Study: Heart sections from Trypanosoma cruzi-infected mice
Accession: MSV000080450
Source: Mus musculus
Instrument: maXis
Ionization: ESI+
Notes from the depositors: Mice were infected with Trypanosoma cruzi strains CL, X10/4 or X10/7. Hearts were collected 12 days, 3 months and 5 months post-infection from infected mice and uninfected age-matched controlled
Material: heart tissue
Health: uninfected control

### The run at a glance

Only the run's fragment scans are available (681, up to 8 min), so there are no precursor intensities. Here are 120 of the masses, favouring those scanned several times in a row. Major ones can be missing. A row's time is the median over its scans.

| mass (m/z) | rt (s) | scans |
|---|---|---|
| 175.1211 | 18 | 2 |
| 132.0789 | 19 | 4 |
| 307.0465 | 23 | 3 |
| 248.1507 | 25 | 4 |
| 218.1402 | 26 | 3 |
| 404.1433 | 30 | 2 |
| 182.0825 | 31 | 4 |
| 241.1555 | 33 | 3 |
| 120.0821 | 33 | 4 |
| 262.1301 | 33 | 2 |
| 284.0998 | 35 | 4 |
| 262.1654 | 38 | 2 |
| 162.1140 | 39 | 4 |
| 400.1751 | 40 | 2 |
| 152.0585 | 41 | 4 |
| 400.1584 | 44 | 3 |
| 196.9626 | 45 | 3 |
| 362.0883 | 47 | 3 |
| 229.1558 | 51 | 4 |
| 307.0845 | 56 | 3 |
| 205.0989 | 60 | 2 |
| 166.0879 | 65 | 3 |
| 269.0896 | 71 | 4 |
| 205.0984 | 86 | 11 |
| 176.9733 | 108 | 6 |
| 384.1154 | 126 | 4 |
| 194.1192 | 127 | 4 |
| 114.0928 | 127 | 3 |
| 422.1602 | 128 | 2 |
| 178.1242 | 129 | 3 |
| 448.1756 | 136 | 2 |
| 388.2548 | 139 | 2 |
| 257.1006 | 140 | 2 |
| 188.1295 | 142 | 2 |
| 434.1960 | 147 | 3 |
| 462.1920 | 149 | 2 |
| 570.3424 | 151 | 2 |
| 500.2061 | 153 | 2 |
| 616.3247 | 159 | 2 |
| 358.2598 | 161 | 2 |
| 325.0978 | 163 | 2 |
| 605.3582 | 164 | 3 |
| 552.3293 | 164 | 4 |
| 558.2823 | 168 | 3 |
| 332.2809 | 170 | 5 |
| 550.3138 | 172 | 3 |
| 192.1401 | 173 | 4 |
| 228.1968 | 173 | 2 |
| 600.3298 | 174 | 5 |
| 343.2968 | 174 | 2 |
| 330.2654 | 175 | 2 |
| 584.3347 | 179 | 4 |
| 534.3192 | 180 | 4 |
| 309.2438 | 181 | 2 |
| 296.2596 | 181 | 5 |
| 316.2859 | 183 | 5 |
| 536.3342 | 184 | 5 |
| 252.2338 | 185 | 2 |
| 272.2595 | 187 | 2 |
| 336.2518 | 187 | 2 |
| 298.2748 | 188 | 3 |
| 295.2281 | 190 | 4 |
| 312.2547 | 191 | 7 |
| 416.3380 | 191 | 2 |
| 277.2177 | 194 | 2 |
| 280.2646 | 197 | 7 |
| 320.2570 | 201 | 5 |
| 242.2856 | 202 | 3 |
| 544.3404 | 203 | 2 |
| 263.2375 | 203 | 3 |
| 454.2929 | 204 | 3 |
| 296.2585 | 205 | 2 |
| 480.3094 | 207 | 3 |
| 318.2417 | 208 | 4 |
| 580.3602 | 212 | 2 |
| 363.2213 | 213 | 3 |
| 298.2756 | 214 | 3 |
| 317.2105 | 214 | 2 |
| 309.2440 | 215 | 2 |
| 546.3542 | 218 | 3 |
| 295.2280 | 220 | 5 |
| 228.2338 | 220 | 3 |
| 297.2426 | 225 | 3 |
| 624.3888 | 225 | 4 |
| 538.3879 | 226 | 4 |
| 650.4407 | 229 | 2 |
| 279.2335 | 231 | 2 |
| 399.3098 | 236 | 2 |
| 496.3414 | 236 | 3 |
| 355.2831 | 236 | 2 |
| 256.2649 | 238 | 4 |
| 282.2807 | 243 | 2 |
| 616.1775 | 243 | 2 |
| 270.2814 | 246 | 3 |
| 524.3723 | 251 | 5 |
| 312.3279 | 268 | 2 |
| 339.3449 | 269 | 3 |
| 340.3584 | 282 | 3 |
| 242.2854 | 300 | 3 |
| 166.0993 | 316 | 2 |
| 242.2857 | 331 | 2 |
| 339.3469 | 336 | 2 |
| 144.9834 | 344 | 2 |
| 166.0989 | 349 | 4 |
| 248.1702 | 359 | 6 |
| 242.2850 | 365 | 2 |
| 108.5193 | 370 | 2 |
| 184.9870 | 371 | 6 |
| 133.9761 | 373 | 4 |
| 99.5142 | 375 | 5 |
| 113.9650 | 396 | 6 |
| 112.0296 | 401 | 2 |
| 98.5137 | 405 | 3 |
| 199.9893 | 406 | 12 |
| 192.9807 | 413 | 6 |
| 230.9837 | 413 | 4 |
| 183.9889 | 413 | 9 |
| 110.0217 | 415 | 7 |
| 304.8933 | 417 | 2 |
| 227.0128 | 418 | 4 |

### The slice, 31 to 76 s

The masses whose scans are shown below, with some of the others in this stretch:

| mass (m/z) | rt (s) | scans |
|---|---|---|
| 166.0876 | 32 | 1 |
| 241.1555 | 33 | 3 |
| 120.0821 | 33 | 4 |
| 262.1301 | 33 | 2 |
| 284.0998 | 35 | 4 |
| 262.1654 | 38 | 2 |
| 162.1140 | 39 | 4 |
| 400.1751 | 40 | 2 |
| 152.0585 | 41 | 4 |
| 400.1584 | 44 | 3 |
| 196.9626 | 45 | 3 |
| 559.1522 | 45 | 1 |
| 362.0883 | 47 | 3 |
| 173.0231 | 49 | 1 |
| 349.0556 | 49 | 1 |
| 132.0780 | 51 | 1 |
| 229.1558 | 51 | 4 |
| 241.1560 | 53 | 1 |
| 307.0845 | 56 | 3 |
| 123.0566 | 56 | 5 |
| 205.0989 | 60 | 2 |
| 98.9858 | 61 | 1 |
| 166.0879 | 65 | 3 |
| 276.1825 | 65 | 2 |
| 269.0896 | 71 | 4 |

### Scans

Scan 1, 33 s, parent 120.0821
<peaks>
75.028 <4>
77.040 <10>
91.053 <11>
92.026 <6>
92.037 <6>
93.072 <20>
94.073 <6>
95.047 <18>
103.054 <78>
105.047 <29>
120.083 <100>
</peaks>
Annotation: Ion formula C8H10N+; adduct and structure open. A better scan would help confirm this. (p = 0.98).
Peak formulas, by exact mass:
  m/z 120.083 C8H10N+ (precursor)
  m/z 103.054 C8H7+
  m/z 93.072 C7H9+
  m/z 91.053 C7H7+
  m/z 77.040 C6H5+

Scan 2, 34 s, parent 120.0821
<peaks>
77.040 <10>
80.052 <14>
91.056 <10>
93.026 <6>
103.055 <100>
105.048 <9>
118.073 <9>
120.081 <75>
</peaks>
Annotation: Ion formula C8H10N+; adduct and structure open. A better scan would help confirm this. (p = 0.91).
Peak formulas, by exact mass:
  m/z 120.081 C8H10N+ (precursor)
  m/z 103.055 C8H7+
  m/z 91.056 C7H7+
  m/z 80.052 C5H6N+
  m/z 77.040 C6H5+

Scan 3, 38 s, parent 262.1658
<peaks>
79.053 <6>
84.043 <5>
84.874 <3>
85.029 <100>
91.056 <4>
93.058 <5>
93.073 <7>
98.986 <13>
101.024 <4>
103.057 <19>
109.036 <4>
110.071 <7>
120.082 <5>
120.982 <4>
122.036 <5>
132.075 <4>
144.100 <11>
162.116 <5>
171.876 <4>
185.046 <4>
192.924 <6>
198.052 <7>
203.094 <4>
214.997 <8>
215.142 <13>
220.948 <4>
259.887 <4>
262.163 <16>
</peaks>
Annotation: Ion formula C12H24NO5+; adduct and structure open. A better scan would help confirm this. (p = 0.94).
Peak formulas, by exact mass:
  m/z 203.094 C9H15O5+
  m/z 162.116 C7H16NO3+
  m/z 120.082 C8H10N+
  m/z 103.057 C8H7+
  m/z 101.024 C4H5O3+
  m/z 91.056 C7H7+
  m/z 85.029 C4H5O2+
  m/z 84.043 C4H6NO+
  m/z 79.053 C6H7+

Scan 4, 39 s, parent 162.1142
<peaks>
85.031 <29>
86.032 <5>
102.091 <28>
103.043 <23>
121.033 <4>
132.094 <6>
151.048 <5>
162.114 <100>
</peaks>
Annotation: Ion formula C7H16NO3+; adduct and structure open. A better scan would help confirm this. (p = 0.92).
Peak formulas, by exact mass:
  m/z 162.114 C7H16NO3+ (precursor)
  m/z 102.091 C5H12NO+
  m/z 85.031 C4H5O2+

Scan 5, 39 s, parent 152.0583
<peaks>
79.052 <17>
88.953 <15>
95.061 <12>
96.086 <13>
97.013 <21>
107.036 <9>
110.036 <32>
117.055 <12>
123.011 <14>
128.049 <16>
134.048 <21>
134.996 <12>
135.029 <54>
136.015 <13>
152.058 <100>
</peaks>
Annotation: Ion formula C5H6N5O+; adduct and structure open.

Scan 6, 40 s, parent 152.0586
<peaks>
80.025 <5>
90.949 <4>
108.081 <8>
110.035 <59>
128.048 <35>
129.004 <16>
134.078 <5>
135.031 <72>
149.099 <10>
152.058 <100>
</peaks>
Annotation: Ion formula C5H6N5O+; adduct and structure open. (p = 0.93). Likely class: Imidazopyrimidines. A better scan would help confirm this.
Peak formulas, by exact mass:
  m/z 152.058 C5H6N5O+ (precursor)
  m/z 135.031 C5H3N4O+
  m/z 110.035 C4H4N3O+
  m/z 80.025 C3H2N3+

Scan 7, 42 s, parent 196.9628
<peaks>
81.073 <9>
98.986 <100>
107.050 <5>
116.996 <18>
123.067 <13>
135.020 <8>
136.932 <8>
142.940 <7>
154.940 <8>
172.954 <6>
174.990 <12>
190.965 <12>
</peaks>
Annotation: Likely inorganic or metal-containing ion. (p = 0.80)

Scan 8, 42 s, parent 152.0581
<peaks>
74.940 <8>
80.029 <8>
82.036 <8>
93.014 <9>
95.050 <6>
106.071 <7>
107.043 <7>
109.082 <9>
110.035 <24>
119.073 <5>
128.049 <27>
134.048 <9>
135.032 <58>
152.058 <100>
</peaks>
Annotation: Ion formula C5H6N5O+; adduct and structure open. A better scan would help confirm this. (p = 0.92).
Peak formulas, by exact mass:
  m/z 152.058 C5H6N5O+ (precursor)
  m/z 135.032 C5H3N4O+
  m/z 134.048 C5H4N5+
  m/z 110.035 C4H4N3O+

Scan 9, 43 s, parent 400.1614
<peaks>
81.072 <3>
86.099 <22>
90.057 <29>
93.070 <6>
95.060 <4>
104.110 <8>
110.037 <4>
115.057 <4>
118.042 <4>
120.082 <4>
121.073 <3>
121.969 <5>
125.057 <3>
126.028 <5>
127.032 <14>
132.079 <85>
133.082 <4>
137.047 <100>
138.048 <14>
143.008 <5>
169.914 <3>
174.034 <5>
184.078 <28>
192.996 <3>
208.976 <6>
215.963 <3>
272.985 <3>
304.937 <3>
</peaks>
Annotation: Low-mass fragments fit 104.110 C5H14NO+, 90.057 C3H8NO2+, 86.099 C5H12N+. Often a marker: 86.099 (leucine or isoleucine immonium); isomers are possible.

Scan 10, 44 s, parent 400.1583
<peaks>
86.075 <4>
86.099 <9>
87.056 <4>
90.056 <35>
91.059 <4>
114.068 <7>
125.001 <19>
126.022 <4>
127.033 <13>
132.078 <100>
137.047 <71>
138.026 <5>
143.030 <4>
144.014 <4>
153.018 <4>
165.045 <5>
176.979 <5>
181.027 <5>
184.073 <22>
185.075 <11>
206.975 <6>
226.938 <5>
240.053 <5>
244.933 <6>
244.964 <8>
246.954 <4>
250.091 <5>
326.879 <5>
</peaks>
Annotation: Low-mass fragments fit 90.056 C3H8NO2+, 86.099 C5H12N+.

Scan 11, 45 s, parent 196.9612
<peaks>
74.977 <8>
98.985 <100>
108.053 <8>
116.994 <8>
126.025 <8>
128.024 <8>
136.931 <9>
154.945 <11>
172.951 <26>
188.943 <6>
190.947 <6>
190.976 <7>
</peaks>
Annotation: Likely inorganic or metal-containing ion. (p = 0.80)

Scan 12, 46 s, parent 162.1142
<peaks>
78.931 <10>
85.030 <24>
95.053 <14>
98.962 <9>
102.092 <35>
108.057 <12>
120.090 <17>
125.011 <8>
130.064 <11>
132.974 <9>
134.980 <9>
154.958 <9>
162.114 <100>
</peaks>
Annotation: Ion formula C7H16NO3+; adduct and structure open. A better scan would help confirm this.

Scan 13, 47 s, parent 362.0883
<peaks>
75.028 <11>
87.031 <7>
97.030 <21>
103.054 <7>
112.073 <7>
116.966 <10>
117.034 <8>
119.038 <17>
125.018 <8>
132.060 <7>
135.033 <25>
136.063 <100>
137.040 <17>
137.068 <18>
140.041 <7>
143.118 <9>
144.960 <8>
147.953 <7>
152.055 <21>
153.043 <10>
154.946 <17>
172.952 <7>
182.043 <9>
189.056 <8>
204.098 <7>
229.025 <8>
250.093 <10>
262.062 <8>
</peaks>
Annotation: Ion C11H17N5O7P+, likely [M+H]+ of C11H16N5O7P; structure open. A better scan would help confirm this. (p = 0.75).
Possible structures for C11H16N5O7P [M+H]+ (probability):
  COP(=O)(O)OCC1OC(n2cnc3c(N)ncnc32)C(O)C1O 16%
  2'-O-methyladenosine 5'-monophosphate, COC1C(O)C(COP(=O)(O)O)OC1n1cnc2c(N)ncnc21 7%
  COCC1OC(n2cnc3c(N)ncnc32)C(O)C1OP(=O)(O)O 3%
  something else 74%
Peak formulas, by exact mass:
  m/z 204.098 C7H14N3O4+
  m/z 103.054 C8H7+
  m/z 97.030 C5H5O2+

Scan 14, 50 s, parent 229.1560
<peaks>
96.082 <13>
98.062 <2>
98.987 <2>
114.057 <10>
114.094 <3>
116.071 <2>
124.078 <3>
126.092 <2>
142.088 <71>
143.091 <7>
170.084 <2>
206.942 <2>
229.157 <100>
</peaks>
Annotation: Tentatively Tmap, CC(C(=O)N1CCCC1C(=O)[O-])[N+](C)(C)C (C11H21N2O3, [M]+). (p = 0.69).
Possible structures (probability):
  Tmap, CC(C(=O)N1CCCC1C(=O)[O-])[N+](C)(C)C as [M]+ 69%
  C[N+](C)(C)CCC(=O)N1CCCC1C(=O)O as [M]+ (in silico) 3%
  something else 28%
Peak formulas, by exact mass:
  m/z 229.157 C11H21N2O3+ (precursor)
  m/z 142.088 C7H12NO2+
  m/z 124.078 C7H10NO+
  m/z 114.057 C5H8NO2+
  m/z 96.082 C6H10N+

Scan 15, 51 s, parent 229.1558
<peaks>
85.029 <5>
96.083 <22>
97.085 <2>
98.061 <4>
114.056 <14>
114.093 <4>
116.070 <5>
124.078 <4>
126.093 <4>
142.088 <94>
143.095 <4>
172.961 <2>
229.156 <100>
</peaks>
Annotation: Tentatively Tmap, CC(C(=O)N1CCCC1C(=O)[O-])[N+](C)(C)C (C11H21N2O3, [M]+). (p = 0.68).
Possible structures (probability):
  Tmap, CC(C(=O)N1CCCC1C(=O)[O-])[N+](C)(C)C as [M]+ 68%
  C[N+](C)(C)CCC(=O)N1CCCC1C(=O)O as [M]+ (in silico) 3%
  something else 29%
Peak formulas, by exact mass:
  m/z 229.156 C11H21N2O3+ (precursor)
  m/z 142.088 C7H12NO2+
  m/z 124.078 C7H10NO+
  m/z 116.070 C5H10NO2+
  m/z 114.093 C6H12NO+
  m/z 114.056 C5H8NO2+
  m/z 98.061 C5H8NO+
  m/z 96.083 C6H10N+
  m/z 85.029 C4H5O2+

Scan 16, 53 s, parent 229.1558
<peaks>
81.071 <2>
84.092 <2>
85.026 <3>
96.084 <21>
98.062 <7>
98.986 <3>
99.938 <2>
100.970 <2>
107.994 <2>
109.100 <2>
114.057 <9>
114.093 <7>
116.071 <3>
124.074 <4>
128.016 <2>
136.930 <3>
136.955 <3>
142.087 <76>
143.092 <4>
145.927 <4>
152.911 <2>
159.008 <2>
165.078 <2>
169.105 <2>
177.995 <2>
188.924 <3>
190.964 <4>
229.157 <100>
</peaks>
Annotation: Tentatively Tmap, CC(C(=O)N1CCCC1C(=O)[O-])[N+](C)(C)C (C11H21N2O3, [M]+). (p = 0.65).
Possible structures (probability):
  Tmap, CC(C(=O)N1CCCC1C(=O)[O-])[N+](C)(C)C as [M]+ 65%
  C[N+](C)(C)CCC(=O)N1CCCC1C(=O)O as [M]+ (in silico) 3%
  something else 32%
Peak formulas, by exact mass:
  m/z 229.157 C11H21N2O3+ (precursor)
  m/z 142.087 C7H12NO2+
  m/z 116.071 C5H10NO2+
  m/z 114.093 C6H12NO+
  m/z 114.057 C5H8NO2+
  m/z 98.062 C5H8NO+
  m/z 96.084 C6H10N+

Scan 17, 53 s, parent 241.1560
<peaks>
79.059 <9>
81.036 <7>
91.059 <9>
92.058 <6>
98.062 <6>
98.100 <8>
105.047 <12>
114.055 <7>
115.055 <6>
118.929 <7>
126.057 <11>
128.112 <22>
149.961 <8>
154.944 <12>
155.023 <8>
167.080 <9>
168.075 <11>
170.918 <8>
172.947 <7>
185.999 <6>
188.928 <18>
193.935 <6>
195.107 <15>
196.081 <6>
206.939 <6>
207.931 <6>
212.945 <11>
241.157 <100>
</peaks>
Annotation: Tentative composition C12H21N2O3+. A better scan would help confirm this.

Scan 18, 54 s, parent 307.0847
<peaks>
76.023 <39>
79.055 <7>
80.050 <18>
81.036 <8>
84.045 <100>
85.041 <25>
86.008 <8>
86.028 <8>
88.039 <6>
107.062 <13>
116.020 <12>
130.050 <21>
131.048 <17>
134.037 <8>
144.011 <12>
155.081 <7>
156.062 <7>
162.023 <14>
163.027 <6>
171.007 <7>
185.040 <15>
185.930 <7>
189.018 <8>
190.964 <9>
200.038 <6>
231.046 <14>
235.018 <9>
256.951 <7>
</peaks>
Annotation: Low-mass fragments fit 88.039 C3H6NO2+, 85.041 C3H5N2O+, 81.036 C5H5O+.

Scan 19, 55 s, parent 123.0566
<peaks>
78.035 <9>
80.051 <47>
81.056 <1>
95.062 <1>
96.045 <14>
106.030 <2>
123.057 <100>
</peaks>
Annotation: Likely Nicotinamide, NC(=O)c1cccnc1 (C6H6N2O, [M+H]+). (p = 0.78). Likely class: Pyridines and derivatives. A better scan would help confirm this.
Possible structures for C6H6N2O [M+H]+ (probability):
  Nicotinamide, NC(=O)c1cccnc1 78%
  something else 22%
Peak formulas, by exact mass:
  m/z 123.057 C6H7N2O+ (precursor)
  m/z 96.045 C5H6NO+
  m/z 80.051 C5H6N+
  m/z 78.035 C5H4N+

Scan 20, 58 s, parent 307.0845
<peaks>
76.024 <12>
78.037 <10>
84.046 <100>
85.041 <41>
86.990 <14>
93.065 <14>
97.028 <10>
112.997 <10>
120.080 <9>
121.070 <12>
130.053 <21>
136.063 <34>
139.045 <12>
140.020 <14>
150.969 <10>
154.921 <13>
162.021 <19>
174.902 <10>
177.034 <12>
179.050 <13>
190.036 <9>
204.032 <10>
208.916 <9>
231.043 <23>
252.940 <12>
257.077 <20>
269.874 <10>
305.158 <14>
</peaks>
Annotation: Low-mass fragments fit 85.041 C3H5N2O+, 84.046 C4H6NO+. Often a marker: 84.046 (glutamate or glutamine fragment); isomers are possible.

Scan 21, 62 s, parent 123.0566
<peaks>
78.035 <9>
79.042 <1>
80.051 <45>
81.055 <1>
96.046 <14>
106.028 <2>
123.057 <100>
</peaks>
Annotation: Likely Nicotinamide, NC(=O)c1cccnc1 (C6H6N2O, [M+H]+). (p = 0.74). Likely class: Pyridines and derivatives. A better scan would help confirm this.
Possible structures for C6H6N2O [M+H]+ (probability):
  Nicotinamide, NC(=O)c1cccnc1 74%
  something else 26%
Peak formulas, by exact mass:
  m/z 123.057 C6H7N2O+ (precursor)
  m/z 106.028 C6H4NO+
  m/z 96.046 C5H6NO+
  m/z 80.051 C5H6N+
  m/z 78.035 C5H4N+

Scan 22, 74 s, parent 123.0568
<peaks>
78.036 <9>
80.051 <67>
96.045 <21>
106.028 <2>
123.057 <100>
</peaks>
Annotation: Tentative composition C6H7N2O+. A better scan would help confirm this. (p = 0.53).
Possible structures for C6H6N2O [M+H]+ (probability):
  Nicotinamide, NC(=O)c1cccnc1 41%
  something else 59%
Peak formulas, by exact mass:
  m/z 123.057 C6H7N2O+ (precursor)
  m/z 96.045 C5H6NO+
  m/z 80.051 C5H6N+
  m/z 78.036 C5H4N+

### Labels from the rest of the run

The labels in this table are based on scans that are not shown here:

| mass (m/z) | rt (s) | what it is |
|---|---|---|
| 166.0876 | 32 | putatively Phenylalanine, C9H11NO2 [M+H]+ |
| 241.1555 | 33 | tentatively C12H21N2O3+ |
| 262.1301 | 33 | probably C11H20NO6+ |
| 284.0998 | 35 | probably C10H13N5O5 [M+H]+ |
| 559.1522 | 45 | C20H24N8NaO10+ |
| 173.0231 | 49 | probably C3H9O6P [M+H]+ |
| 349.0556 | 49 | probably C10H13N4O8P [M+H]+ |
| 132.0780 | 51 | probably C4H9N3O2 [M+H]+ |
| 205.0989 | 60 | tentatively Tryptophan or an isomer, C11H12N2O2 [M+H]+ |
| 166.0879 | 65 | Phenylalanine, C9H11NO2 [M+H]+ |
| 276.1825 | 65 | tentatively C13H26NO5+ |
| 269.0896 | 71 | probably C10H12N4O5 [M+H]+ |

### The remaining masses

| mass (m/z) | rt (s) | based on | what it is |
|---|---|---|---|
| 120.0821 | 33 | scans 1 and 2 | probably C8H10N+ |
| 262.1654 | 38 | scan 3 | probably C12H24NO5+ |
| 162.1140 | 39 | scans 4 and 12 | probably C7H16NO3+ |
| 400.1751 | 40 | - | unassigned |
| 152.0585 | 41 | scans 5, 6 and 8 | probably C5H6N5O+ |
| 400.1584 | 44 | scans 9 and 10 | unassigned |
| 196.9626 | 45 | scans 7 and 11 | probably an inorganic or metal-containing ion |
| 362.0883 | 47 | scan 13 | probably C11H16N5O7P [M+H]+ |
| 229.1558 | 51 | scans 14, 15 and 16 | tentatively Tmap, C11H21N2O3 [M]+ |
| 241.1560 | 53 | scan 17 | tentatively C12H21N2O3+ |
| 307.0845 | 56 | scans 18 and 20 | unassigned |
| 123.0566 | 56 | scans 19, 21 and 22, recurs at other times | likely Nicotinamide, C6H6N2O [M+H]+ (perhaps background, or a peak's tail) |
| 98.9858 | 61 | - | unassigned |